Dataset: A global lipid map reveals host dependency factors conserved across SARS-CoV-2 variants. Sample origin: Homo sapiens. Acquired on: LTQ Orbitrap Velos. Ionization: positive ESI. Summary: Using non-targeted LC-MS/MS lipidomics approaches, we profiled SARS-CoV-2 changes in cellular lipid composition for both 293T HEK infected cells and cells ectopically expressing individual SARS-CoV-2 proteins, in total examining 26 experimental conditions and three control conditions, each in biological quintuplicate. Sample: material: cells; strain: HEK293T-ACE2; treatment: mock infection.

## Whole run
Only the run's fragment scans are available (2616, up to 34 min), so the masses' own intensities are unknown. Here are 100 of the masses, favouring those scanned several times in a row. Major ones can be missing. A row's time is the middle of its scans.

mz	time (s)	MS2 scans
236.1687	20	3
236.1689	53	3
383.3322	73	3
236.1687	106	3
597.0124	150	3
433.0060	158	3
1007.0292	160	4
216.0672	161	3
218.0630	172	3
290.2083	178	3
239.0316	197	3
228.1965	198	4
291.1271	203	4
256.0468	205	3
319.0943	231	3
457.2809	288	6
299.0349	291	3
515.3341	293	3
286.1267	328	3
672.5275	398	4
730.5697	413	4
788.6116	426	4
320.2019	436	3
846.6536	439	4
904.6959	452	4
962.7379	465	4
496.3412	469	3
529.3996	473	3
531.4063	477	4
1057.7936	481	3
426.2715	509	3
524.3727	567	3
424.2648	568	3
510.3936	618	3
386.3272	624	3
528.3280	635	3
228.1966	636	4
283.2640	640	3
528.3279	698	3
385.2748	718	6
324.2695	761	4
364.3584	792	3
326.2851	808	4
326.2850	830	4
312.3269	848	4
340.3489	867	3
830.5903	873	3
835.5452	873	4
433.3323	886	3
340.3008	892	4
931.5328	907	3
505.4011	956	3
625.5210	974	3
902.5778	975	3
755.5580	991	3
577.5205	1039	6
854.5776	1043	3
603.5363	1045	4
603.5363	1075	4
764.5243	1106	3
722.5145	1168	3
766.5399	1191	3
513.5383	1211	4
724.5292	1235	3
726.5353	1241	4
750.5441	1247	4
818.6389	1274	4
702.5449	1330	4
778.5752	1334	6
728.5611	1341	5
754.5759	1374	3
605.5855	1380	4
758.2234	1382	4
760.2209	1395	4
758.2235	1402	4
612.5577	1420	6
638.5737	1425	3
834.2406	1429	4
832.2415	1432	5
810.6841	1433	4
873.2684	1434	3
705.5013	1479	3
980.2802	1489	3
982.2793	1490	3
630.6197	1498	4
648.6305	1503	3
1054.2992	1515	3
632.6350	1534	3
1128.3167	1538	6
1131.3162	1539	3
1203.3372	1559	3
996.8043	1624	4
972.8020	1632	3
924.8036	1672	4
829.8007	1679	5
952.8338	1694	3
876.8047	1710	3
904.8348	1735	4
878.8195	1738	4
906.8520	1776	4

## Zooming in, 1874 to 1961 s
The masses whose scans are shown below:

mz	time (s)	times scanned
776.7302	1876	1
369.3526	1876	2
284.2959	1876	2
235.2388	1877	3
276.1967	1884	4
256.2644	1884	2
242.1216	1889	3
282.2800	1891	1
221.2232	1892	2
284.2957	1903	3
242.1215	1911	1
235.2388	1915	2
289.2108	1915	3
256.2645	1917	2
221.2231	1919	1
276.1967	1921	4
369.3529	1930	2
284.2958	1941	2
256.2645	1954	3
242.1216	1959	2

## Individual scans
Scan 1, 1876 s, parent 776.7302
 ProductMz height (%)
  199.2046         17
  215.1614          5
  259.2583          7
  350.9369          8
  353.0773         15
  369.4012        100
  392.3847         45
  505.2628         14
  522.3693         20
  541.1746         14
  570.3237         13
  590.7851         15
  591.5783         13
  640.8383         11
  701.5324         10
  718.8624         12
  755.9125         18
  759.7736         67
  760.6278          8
Best ion formula, uncertain: C53H94NO2+. A better scan would help confirm this. Some main peaks are unassigned, so the spectrum may be mixed.

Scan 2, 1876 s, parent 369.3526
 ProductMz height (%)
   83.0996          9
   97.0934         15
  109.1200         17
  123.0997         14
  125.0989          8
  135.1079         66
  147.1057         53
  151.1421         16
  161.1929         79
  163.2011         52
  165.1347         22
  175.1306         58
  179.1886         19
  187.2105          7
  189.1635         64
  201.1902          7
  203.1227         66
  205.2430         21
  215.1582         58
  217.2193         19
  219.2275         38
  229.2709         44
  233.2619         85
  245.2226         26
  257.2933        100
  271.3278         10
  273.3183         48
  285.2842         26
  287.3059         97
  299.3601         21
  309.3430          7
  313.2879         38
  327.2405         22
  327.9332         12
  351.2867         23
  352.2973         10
Composition C27H45+; not identified further. A better scan would help confirm this. Some main peaks are unassigned, so the spectrum may be mixed.

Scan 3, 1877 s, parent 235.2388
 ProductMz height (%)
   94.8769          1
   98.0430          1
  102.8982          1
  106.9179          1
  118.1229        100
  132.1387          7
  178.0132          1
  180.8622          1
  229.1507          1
Best ion formula, uncertain: C12H31N2O2+. Estimated probability 0.66.
Peaks:
132.1387: C7H18NO+
118.1229: C6H16NO+

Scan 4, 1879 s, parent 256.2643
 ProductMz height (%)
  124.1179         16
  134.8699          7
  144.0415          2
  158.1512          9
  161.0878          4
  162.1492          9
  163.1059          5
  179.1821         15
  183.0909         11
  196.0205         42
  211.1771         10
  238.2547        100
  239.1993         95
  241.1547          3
Best ion formula, uncertain: C16H34NO+. Some main peaks are unassigned, so the spectrum may be mixed.

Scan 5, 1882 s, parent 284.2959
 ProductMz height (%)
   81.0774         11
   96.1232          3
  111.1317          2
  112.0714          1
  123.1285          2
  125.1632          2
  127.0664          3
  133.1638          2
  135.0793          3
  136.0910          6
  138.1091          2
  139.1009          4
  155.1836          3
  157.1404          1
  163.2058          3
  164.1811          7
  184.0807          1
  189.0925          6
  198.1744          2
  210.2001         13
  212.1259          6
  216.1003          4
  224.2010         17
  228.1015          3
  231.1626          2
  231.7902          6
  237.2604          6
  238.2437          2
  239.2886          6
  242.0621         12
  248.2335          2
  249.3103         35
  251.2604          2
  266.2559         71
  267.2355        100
Best ion formula, uncertain: C18H38NO+. Some main peaks are unassigned, so the spectrum may be mixed.

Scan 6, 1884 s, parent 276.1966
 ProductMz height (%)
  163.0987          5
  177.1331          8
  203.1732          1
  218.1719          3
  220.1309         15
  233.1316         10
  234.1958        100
Composition C17H26NO2+; not identified further. A better scan would help confirm this.

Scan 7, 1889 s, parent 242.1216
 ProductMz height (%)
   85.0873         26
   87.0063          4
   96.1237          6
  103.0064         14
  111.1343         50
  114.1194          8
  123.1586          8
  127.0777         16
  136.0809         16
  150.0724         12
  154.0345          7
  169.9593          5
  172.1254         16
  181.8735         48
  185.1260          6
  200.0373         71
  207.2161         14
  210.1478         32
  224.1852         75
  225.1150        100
Best ion formula, uncertain: C12H20NO2S+. A better scan would help confirm this. Some main peaks are unassigned, so the spectrum may be mixed.

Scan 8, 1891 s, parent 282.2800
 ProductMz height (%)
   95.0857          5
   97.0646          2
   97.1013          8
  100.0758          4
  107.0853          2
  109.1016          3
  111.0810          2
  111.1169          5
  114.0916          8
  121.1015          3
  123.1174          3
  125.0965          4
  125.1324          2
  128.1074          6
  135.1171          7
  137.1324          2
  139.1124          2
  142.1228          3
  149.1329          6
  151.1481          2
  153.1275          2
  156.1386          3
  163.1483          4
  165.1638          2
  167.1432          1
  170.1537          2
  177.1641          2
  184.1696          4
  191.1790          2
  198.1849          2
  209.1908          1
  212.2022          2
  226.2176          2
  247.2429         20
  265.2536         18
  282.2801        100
Tentatively the lipid FA 18:1 amide (C18H35NO, [M+H]+). Estimated probability 0.61.
Peaks:
282.2801: C18H36NO+ precursor
265.2536: C18H33O+ loss of NH3
247.2429: C18H31+ loss of H2O + NH3
226.2176: C14H28NO+ loss of C4H8
212.2022: C13H26NO+ loss of C5H10
209.1908: C14H25O+ loss of C4H11N
198.1849: C12H24NO+ loss of C6H12
184.1696: C11H22NO+ loss of C7H14
170.1537: C10H20NO+
167.1432: C11H19O+
165.1638: C12H21+
156.1386: C9H18NO+
153.1275: C10H17O+
151.1481: C11H19+
149.1329: C11H17+
142.1228: C8H16NO+
139.1124: C9H15O+
137.1324: C10H17+
135.1171: C10H15+
128.1074: C7H14NO+
125.1324: C9H17+
125.0965: C8H13O+
123.1174: C9H15+
121.1015: C9H13+
114.0916: C6H12NO+
111.1169: C8H15+
111.0810: C7H11O+
109.1016: C8H13+
107.0853: C8H11+
100.0758: C5H10NO+
97.1013: C7H13+
97.0646: C6H9O+
95.0857: C7H11+

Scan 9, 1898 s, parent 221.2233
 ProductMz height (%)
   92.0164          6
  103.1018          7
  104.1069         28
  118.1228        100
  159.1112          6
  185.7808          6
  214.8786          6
Small ions: 118.1228 C6H16NO+, 104.1069 C5H14NO+. Possible markers: 104.1069 (choline).

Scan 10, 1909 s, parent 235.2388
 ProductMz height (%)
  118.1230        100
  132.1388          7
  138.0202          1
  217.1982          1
Best ion formula, uncertain: C12H31N2O2+. Estimated probability 0.81.
Peaks:
132.1388: C7H18NO+
118.1230: C6H16NO+

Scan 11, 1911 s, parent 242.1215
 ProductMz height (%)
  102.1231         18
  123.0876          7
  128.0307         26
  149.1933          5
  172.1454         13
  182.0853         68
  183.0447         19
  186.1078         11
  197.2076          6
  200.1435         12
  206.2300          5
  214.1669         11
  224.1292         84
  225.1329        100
Best ion formula, uncertain: C12H20NO2S+. A better scan would help confirm this. Some main peaks are unassigned, so the spectrum may be mixed.

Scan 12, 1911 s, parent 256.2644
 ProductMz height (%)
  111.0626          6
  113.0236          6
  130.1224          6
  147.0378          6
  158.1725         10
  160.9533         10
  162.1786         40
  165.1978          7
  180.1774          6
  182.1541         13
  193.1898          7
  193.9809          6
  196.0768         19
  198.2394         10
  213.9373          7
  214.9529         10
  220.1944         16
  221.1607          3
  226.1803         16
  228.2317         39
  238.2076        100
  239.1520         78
Best ion formula, uncertain: C16H34NO+. A better scan would help confirm this. Some main peaks are unassigned, so the spectrum may be mixed.

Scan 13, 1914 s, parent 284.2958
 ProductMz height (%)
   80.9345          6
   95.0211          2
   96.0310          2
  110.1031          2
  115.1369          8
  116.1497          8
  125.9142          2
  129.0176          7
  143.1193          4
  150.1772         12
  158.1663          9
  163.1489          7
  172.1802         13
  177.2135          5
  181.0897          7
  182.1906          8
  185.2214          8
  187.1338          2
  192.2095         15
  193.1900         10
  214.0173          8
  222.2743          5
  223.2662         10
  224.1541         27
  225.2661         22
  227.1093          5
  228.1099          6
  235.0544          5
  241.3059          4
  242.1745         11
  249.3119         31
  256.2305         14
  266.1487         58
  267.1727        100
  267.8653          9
Best ion formula, uncertain: C18H38NO+. Some main peaks are unassigned, so the spectrum may be mixed.

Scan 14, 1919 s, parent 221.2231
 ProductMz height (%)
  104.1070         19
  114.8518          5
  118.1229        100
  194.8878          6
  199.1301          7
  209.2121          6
Small ions: 118.1229 C6H16NO+, 104.1070 C5H14NO+. Possible markers: 104.1070 (choline).

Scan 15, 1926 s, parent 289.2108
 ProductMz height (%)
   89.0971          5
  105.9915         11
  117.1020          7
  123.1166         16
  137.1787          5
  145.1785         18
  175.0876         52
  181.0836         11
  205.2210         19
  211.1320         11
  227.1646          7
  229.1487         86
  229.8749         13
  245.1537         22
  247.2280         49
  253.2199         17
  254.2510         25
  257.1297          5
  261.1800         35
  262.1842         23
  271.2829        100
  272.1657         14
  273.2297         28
Neutral losses: C2H4 to 261.1800. Small ions: 123.1166 C9H15+, 117.1020 C5H13N2O+.

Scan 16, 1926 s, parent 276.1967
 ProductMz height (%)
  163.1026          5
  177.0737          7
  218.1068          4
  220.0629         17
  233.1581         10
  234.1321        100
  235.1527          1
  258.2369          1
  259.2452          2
Composition C17H26NO2+; not identified further. A better scan would help confirm this. Some main peaks are unassigned, so the spectrum may be mixed.

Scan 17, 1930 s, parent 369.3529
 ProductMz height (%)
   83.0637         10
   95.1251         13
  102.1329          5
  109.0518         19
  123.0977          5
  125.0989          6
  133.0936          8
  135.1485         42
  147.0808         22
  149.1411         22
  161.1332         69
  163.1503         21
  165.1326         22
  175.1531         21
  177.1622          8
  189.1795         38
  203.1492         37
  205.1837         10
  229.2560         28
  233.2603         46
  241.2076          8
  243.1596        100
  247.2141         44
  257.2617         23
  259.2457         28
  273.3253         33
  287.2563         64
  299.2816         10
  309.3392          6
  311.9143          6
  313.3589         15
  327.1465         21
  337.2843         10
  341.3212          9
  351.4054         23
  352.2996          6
Composition C27H45+; not identified further. A better scan would help confirm this. Some main peaks are unassigned, so the spectrum may be mixed.

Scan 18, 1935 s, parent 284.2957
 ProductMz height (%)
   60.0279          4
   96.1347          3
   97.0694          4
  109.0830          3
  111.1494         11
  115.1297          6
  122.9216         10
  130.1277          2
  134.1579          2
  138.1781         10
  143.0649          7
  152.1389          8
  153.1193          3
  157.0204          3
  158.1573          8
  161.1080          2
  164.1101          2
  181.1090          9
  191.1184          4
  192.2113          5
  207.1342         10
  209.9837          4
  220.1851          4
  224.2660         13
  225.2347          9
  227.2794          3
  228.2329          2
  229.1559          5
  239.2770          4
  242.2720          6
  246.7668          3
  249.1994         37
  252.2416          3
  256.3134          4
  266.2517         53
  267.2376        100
Best ion formula, uncertain: C18H38NO+. Some main peaks are unassigned, so the spectrum may be mixed.

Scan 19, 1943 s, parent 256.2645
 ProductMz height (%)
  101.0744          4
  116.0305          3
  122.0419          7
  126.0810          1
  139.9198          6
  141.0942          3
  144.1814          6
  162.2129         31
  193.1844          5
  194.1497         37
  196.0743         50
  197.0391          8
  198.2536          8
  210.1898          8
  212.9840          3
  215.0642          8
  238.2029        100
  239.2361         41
Best ion formula, uncertain: C16H34NO+. A better scan would help confirm this. Some main peaks are unassigned, so the spectrum may be mixed.

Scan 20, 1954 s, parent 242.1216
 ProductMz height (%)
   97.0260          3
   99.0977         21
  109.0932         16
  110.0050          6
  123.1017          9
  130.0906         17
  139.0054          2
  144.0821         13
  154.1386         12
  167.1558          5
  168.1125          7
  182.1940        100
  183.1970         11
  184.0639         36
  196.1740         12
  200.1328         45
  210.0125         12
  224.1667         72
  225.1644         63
Best ion formula, uncertain: C12H20NO2S+. A better scan would help confirm this. Some main peaks are unassigned, so the spectrum may be mixed.

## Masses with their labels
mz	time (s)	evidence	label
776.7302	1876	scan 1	tentatively C53H94NO2+ (the spectrum may be mixed)
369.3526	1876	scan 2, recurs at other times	probably C27H45+ (the spectrum may be mixed) (perhaps background, or a peak's tail)
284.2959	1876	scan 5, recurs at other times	tentatively C18H38NO+ (the spectrum may be mixed) (perhaps background, or a peak's tail)
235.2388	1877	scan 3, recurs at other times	tentatively C12H31N2O2+ (perhaps background, or a peak's tail)
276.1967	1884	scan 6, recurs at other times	probably C17H26NO2+ (perhaps background, or a peak's tail)
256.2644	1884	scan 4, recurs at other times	tentatively C16H34NO+ (the spectrum may be mixed) (perhaps background, or a peak's tail)
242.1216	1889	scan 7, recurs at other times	tentatively C12H20NO2S+ (the spectrum may be mixed) (perhaps background, or a peak's tail)
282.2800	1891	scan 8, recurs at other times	tentatively FA 18:1 amide, C18H35NO [M+H]+, usually a lab contaminant (perhaps background, or a peak's tail)
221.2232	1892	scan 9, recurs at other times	unknown (perhaps background, or a peak's tail)
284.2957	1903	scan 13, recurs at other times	tentatively C18H38NO+ (the spectrum may be mixed) (perhaps background, or a peak's tail)
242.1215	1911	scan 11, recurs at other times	tentatively C12H20NO2S+ (the spectrum may be mixed) (perhaps background, or a peak's tail)
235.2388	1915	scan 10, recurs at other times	tentatively C12H31N2O2+ (perhaps background, or a peak's tail)
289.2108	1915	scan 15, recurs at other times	unknown (perhaps background, or a peak's tail)
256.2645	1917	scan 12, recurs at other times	tentatively C16H34NO+ (the spectrum may be mixed) (perhaps background, or a peak's tail)
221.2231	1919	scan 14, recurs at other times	unknown (perhaps background, or a peak's tail)
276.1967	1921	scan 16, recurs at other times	probably C17H26NO2+ (the spectrum may be mixed) (perhaps background, or a peak's tail)
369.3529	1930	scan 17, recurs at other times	probably C27H45+ (the spectrum may be mixed) (perhaps background, or a peak's tail)
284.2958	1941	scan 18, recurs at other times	tentatively C18H38NO+ (the spectrum may be mixed) (perhaps background, or a peak's tail)
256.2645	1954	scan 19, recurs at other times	tentatively C16H34NO+ (the spectrum may be mixed) (perhaps background, or a peak's tail)
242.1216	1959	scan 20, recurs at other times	tentatively C12H20NO2S+ (the spectrum may be mixed) (perhaps background, or a peak's tail)